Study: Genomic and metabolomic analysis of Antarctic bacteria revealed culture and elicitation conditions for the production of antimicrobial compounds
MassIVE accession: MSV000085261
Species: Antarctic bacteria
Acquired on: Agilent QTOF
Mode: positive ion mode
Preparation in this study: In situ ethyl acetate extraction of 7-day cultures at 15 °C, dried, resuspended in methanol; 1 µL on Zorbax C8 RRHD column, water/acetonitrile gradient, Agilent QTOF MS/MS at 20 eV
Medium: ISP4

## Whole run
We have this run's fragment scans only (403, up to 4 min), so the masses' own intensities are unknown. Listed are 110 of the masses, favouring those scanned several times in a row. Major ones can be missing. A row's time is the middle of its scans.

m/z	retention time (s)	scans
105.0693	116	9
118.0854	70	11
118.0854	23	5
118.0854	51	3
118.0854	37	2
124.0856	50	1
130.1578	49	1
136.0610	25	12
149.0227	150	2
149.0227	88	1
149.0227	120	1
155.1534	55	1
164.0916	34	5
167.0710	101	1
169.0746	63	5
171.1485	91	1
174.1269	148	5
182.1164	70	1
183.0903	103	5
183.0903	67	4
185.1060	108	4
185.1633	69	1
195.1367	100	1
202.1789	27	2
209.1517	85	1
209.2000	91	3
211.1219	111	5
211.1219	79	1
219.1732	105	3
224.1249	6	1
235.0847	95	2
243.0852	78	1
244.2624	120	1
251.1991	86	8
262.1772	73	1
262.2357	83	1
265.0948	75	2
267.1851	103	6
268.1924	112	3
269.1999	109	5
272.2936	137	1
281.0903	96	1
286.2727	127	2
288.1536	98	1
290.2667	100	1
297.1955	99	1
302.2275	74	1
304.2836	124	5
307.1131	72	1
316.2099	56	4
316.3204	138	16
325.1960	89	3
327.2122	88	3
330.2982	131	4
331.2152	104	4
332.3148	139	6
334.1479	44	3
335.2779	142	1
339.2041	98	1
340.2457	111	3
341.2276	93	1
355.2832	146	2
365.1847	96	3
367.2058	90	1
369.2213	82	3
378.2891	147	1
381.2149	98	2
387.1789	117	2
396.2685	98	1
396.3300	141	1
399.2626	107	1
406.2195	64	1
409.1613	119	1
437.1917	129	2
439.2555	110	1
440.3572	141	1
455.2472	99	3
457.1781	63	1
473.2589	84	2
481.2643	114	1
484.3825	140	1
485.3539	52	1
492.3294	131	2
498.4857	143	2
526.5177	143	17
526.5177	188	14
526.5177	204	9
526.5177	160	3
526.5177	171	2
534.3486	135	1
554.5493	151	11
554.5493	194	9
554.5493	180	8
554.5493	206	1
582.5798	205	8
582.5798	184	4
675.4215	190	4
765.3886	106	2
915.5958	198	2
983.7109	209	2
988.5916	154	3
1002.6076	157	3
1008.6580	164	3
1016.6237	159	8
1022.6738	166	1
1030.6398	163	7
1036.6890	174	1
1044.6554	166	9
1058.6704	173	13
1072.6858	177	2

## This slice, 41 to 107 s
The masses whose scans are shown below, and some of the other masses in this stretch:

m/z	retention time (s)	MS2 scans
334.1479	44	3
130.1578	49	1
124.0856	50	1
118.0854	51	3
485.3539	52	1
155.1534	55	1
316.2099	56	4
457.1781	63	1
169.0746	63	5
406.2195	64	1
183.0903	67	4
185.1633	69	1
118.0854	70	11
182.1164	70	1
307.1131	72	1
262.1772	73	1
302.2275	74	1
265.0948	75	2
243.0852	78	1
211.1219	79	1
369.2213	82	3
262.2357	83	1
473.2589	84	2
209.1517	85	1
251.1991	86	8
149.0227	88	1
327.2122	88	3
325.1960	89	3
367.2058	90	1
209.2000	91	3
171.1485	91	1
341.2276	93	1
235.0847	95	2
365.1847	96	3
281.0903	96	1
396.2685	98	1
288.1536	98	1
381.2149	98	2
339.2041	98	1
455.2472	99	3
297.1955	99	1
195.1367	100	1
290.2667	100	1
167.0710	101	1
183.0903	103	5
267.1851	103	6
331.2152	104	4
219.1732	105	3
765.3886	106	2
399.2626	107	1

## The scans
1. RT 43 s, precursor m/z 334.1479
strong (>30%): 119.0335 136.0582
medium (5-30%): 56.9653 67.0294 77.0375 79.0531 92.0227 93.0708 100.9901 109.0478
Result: Small ions: 109.0478 C3H9O4+, 93.0708 C7H9+, 67.0294 C3H3N2+.

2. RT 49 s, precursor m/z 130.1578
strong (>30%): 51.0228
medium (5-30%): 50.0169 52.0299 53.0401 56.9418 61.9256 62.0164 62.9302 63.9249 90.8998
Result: Ion formula C8H20N+; adduct and structure open. This scan alone may not settle the call.

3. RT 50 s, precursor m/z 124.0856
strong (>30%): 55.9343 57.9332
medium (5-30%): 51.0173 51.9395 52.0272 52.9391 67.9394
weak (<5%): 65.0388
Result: Reads as inorganic or metal-containing ion. Estimated probability 0.80.

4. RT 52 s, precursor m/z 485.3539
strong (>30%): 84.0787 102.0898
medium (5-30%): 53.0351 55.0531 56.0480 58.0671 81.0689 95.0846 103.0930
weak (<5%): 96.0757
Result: Tentative composition C26H49N2O6+. This scan alone may not settle the call. Estimated probability 0.76.
Annotated peaks:
- 102.0898: C5H12NO+
- 95.0846: C7H11+
- 81.0689: C6H9+
- 56.0480: C3H6N+
- 55.0531: C4H7+

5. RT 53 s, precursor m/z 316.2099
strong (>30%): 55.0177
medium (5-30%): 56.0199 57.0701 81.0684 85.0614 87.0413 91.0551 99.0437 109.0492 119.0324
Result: Tentative composition C16H30NO5+. Estimated probability 0.84.
Annotated peaks:
- 119.0324: C4H7O4+
- 109.0492: C3H9O4+
- 99.0437: C5H7O2+
- 91.0551: C7H7+
- 81.0684: C6H9+
- 57.0701: C4H9+
- 55.0177: C3H3O+

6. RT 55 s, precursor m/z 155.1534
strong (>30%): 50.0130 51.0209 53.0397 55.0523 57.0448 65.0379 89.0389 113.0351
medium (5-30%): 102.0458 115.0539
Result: Ion formula C9H19N2+; adduct and structure open. This scan alone may not settle the call. Some main peaks are unassigned, so the spectrum may be mixed.

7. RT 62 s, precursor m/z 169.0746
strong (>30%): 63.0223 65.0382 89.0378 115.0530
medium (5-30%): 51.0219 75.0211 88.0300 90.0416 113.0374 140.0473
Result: Tentatively Norharman, c1ccc2c(c1)[nH]c1cnccc12 (C11H8N2, [M+H]+). Estimated probability 0.53.
Annotated peaks:
- 115.0530: C9H7+ (loss of C2H2N2)
- 113.0374: C9H5+ (loss of C2H4N2)
- 89.0378: C7H5+ (loss of C4H4N2)
- 65.0382: C5H5+
- 63.0223: C5H3+
- 51.0219: C4H3+
Structure candidates for C11H8N2 [M+H]+, most likely first:
- Norharman, c1ccc2c(c1)[nH]c1cnccc12, p=0.53
- C1=Cc2c[nH]c3cccc(c23)C=N1, p=0.04
- something else, p=0.43

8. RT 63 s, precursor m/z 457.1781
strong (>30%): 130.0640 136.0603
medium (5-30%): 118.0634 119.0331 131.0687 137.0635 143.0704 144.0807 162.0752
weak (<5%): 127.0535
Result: Ranked ion formulas (unconfirmed): C24H29N2O5S+, score 0.10. Small ions: 144.0807 C10H10N+.

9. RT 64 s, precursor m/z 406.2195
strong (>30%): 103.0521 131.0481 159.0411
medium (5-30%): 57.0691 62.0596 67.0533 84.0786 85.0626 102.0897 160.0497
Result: Small ions: 62.0596 C2H8NO+, 57.0691 C4H9+.

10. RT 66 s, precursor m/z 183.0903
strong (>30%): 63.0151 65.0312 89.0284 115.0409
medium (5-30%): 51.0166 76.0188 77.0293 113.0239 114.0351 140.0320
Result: Tentative composition C12H11N2+. This scan alone may not settle the call. Some main peaks are unassigned, so the spectrum may be mixed.

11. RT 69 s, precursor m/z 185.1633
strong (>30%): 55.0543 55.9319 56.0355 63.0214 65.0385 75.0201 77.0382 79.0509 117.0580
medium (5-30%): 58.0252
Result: Tentative composition C10H21N2O+. This scan alone may not settle the call. Estimated probability 0.72.
Annotated peaks:
- 77.0382: C6H5+
- 65.0385: C5H5+
- 63.0214: C5H3+
- 55.0543: C4H7+

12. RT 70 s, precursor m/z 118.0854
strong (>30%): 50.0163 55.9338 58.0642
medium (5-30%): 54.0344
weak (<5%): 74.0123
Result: Ion formula C5H12NO2+; adduct and structure open. Estimated probability 0.94.
Annotated peaks:
- 58.0642: C3H8N+ (loss of C2H4O2)
- 54.0344: C3H4N+

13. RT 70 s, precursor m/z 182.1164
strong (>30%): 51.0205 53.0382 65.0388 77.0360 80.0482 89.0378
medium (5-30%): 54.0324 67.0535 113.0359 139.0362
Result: Likely formula C10H15NO2 ([M+H]+, ion C10H16NO2+). Estimated probability 0.99.
Annotated peaks:
- 89.0378: C7H5+
- 80.0482: C5H6N+
- 67.0535: C5H7+
- 65.0388: C5H5+
- 54.0324: C3H4N+
- 53.0382: C4H5+
Structure candidates for C10H15NO2 [M+H]+, most likely first:
- Methylecgonidine, COC(=O)C1=CCC2CCC1N2C, p=0.38
- Hexapropymate, C#CCC1(OC(N)=O)CCCCC1, p=0.12
- something else, p=0.50

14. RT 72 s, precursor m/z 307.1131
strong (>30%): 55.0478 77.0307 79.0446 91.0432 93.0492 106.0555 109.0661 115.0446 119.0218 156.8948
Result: Small ions: 109.0661 C7H9O+.

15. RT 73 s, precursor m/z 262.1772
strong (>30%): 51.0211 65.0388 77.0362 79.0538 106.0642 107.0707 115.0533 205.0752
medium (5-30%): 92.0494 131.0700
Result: Tentative composition C16H24NO2+. This scan alone may not settle the call.

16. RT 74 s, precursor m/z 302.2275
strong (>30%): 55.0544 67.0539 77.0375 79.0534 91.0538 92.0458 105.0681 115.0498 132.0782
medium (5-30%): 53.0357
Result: Small ions: 55.0544 C4H7+.

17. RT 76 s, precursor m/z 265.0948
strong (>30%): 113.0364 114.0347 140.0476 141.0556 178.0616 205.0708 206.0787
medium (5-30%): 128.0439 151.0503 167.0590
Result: Ion formula C16H13N2O2+; adduct and structure open. This scan alone may not settle the call. Some main peaks are unassigned, so the spectrum may be mixed.

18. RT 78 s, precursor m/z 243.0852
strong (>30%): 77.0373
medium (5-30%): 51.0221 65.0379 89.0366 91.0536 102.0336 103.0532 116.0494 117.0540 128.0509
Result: C12H10N4O2, seen as [M+H]+; assigned to lumichrome, Cc1cc2nc3[nH]c(=O)[nH]c(=O)c3nc2cc1C. Estimated probability 0.95. Likely class: Pteridines and derivatives.
Annotated peaks:
- 116.0494: C8H6N+
- 103.0532: C8H7+
- 102.0336: C7H4N+
- 91.0536: C7H7+
- 77.0373: C6H5+ phenyl
- 65.0379: C5H5+
- 51.0221: C4H3+
Structure candidates for C12H10N4O2 [M+H]+, most likely first:
- lumichrome, Cc1cc2nc3[nH]c(=O)[nH]c(=O)c3nc2cc1C, p=0.95
- something else, p=0.05

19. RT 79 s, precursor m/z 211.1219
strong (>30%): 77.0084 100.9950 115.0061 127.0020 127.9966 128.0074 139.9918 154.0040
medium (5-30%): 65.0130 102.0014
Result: Ion formula C14H15N2+; adduct and structure open. This scan alone may not settle the call. Some main peaks are unassigned, so the spectrum may be mixed.

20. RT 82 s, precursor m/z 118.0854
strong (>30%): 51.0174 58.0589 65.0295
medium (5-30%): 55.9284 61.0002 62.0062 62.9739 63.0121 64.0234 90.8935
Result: Ion formula C5H12NO2+; adduct and structure open. This scan alone may not settle the call. Some main peaks are unassigned, so the spectrum may be mixed.

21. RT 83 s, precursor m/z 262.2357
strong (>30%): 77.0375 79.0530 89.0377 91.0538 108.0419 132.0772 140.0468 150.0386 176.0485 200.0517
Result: Tentative composition C14H32NO3+. This scan alone may not settle the call.

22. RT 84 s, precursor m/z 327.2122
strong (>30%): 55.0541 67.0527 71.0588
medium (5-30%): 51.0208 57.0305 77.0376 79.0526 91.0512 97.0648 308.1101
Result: Small ions: 71.0588 C3H7N2+, 55.0541 C4H7+.

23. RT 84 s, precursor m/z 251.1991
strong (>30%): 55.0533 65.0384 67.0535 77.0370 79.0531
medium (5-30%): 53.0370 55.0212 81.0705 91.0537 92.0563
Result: Likely formula C16H26O2 ([M+H]+, ion C16H27O2+). Estimated probability 0.86.
Annotated peaks:
- 91.0537: C7H7+
- 81.0705: C6H9+
- 79.0531: C6H7+
- 77.0370: C6H5+
- 67.0535: C5H7+
- 65.0384: C5H5+
- 55.0533: C4H7+
- 53.0370: C4H5+

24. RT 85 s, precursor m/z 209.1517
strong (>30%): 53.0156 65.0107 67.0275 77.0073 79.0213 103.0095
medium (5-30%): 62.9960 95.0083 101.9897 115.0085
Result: No annotation.

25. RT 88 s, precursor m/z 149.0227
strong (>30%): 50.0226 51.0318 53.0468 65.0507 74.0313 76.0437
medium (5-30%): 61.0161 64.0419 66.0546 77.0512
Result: Tentative composition C8H5O3+. This scan alone may not settle the call. Some main peaks are unassigned, so the spectrum may be mixed.

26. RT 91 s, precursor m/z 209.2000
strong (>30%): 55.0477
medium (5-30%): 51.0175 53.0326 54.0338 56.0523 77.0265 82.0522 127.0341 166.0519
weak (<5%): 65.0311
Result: Ion formula C13H25N2+; adduct and structure open. This scan alone may not settle the call. Some main peaks are unassigned, so the spectrum may be mixed.

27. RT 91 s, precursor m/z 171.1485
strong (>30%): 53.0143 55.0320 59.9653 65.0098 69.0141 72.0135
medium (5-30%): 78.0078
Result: Ion formula C9H19N2O+; adduct and structure open. This scan alone may not settle the call. Some main peaks are unassigned, so the spectrum may be mixed.

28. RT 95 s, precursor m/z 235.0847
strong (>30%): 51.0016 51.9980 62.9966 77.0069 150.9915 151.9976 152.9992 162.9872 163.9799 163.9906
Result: Tentative composition C15H11N2O+. This scan alone may not settle the call. Some main peaks are unassigned, so the spectrum may be mixed.

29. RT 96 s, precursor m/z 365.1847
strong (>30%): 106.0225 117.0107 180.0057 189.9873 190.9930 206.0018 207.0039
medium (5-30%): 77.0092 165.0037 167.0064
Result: Tentative composition C22H25N2O3+. This scan alone may not settle the call. Some main peaks are unassigned, so the spectrum may be mixed.

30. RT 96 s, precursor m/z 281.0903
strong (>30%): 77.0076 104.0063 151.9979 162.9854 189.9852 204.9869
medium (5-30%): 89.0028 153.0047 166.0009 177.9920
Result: Ion formula C16H13N2O3+; adduct and structure open. This scan alone may not settle the call. Some main peaks are unassigned, so the spectrum may be mixed.

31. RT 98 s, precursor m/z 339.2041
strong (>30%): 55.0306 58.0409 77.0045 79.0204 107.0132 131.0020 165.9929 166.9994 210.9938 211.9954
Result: Tentative composition C21H27N2O2+. This scan alone may not settle the call. Some main peaks are unassigned, so the spectrum may be mixed.

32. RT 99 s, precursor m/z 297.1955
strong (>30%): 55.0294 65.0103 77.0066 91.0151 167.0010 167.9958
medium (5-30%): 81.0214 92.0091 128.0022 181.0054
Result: Tentative composition C19H25N2O+. This scan alone may not settle the call. Some main peaks are unassigned, so the spectrum may be mixed.

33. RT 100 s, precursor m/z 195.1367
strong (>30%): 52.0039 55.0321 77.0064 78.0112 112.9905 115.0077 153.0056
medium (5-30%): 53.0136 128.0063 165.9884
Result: Tentative composition C12H19O2+. This scan alone may not settle the call. Some main peaks are unassigned, so the spectrum may be mixed.

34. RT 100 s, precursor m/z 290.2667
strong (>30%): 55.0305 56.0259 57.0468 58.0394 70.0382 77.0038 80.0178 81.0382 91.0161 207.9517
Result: Tentative composition C16H36NO3+. This scan alone may not settle the call. Some main peaks are unassigned, so the spectrum may be mixed.

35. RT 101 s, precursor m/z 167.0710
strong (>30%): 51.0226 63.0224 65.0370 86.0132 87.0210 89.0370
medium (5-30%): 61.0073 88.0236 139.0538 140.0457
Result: Ranked ion formulas (unconfirmed): C9H11O3+, score 0.52. If C9H11O3+: peaks explained: 89.0370 C7H5+, 65.0370 C5H5+, 63.0224 C5H3+, 51.0226 C4H3+.

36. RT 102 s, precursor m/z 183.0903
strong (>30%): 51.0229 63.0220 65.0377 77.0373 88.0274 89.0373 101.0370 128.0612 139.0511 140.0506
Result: Likely formula C12H10N2 ([M+H]+, ion C12H11N2+). Estimated probability 0.96.
Annotated peaks:
- 140.0506: C10H6N+ (loss of C2H5N)
- 101.0370: C8H5+ (loss of C4H6N2)
- 89.0373: C7H5+ (loss of C5H6N2)
- 77.0373: C6H5+
- 65.0377: C5H5+
- 63.0220: C5H3+
- 51.0229: C4H3+
Structure candidates for C12H10N2 [M+H]+, most likely first:
- 5,10-dihydrophenazine, c1ccc2c(c1)Nc1ccccc1N2, p=0.07
- 9H-carbazol-3-amine, Nc1ccc2[nH]c3ccccc3c2c1, p=0.05
- something else, p=0.88

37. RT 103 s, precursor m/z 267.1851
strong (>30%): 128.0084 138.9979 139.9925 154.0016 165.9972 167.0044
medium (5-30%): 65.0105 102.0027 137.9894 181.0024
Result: Tentative composition C18H23N2+. This scan alone may not settle the call. Some main peaks are unassigned, so the spectrum may be mixed.

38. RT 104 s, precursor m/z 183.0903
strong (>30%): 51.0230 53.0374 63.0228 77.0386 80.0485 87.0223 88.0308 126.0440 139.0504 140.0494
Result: Likely formula C12H10N2 ([M+H]+, ion C12H11N2+). Estimated probability 0.94.
Annotated peaks:
- 140.0494: C10H6N+ (loss of C2H5N)
- 80.0485: C5H6N+
- 77.0386: C6H5+
- 63.0228: C5H3+
- 53.0374: C4H5+
- 51.0230: C4H3+
Structure candidates for C12H10N2 [M+H]+, most likely first:
- 5,10-dihydrophenazine, c1ccc2c(c1)Nc1ccccc1N2, p=0.15
- something else, p=0.85

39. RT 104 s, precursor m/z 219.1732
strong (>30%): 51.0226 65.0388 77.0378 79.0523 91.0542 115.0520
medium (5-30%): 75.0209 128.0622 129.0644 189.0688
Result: Likely formula C15H22O ([M+H]+, ion C15H23O+). This scan alone may not settle the call. Estimated probability 0.71.
Annotated peaks:
- 91.0542: C7H7+
- 77.0378: C6H5+
- 65.0388: C5H5+
- 51.0226: C4H3+

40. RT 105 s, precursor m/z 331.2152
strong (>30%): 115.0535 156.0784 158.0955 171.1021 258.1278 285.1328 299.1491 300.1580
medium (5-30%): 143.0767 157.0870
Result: Tentatively CN1C(=CC2=[N+](C)c3ccccc3C2(C)C)C(C)(C)c2ccccc21 (C23H27N2, [M]+). Some main peaks are unassigned, so the spectrum may be mixed.

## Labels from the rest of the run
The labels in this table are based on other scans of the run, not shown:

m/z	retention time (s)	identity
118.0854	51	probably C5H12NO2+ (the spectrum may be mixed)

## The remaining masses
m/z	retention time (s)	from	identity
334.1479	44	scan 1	unknown
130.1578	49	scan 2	probably C8H20N+
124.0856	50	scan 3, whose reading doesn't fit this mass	unknown
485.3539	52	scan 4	tentatively C26H49N2O6+
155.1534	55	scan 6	probably C9H19N2+ (the spectrum may be mixed)
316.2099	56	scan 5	tentatively C16H30NO5+
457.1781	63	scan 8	unknown
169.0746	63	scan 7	tentatively Norharman, C11H8N2 [M+H]+
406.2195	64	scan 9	unknown
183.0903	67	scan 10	tentatively C12H11N2+ (the spectrum may be mixed)
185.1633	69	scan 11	tentatively C10H21N2O+
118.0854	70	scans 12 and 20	C5H12NO2+
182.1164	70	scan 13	probably C10H15NO2 [M+H]+
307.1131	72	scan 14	unknown
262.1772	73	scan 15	tentatively C16H24NO2+
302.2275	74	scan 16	unknown
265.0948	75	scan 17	probably C16H13N2O2+ (the spectrum may be mixed)
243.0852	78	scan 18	lumichrome, C12H10N4O2 [M+H]+
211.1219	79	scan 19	probably C14H15N2+ (the spectrum may be mixed)
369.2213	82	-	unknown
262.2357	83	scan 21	tentatively C14H32NO3+
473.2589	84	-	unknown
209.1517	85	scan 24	unknown
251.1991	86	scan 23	probably C16H26O2 [M+H]+
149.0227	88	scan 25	tentatively C8H5O3+ (the spectrum may be mixed)
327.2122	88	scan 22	unknown
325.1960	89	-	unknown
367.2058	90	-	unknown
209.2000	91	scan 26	probably C13H25N2+ (the spectrum may be mixed)
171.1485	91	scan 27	probably C9H19N2O+ (the spectrum may be mixed)
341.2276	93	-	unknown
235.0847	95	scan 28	tentatively C15H11N2O+ (the spectrum may be mixed)
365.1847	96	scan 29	tentatively C22H25N2O3+ (the spectrum may be mixed)
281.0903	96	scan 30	probably C16H13N2O3+ (the spectrum may be mixed)
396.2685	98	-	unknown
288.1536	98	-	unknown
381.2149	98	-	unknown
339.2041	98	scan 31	tentatively C21H27N2O2+ (the spectrum may be mixed)
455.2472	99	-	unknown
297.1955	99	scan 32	tentatively C19H25N2O+ (the spectrum may be mixed)
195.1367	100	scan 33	tentatively C12H19O2+ (the spectrum may be mixed)
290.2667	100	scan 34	tentatively C16H36NO3+ (the spectrum may be mixed)
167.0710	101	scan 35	unknown
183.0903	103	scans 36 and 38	probably C12H10N2 [M+H]+
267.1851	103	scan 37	tentatively C18H23N2+ (the spectrum may be mixed)
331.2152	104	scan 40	tentatively CN1C(=CC2=[N+](C)c3ccccc3C2(C)C)C(C)(C)c2ccccc21, C23H27N2 [M]+ (the spectrum may be mixed), usually a lab contaminant
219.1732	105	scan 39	probably C15H22O [M+H]+
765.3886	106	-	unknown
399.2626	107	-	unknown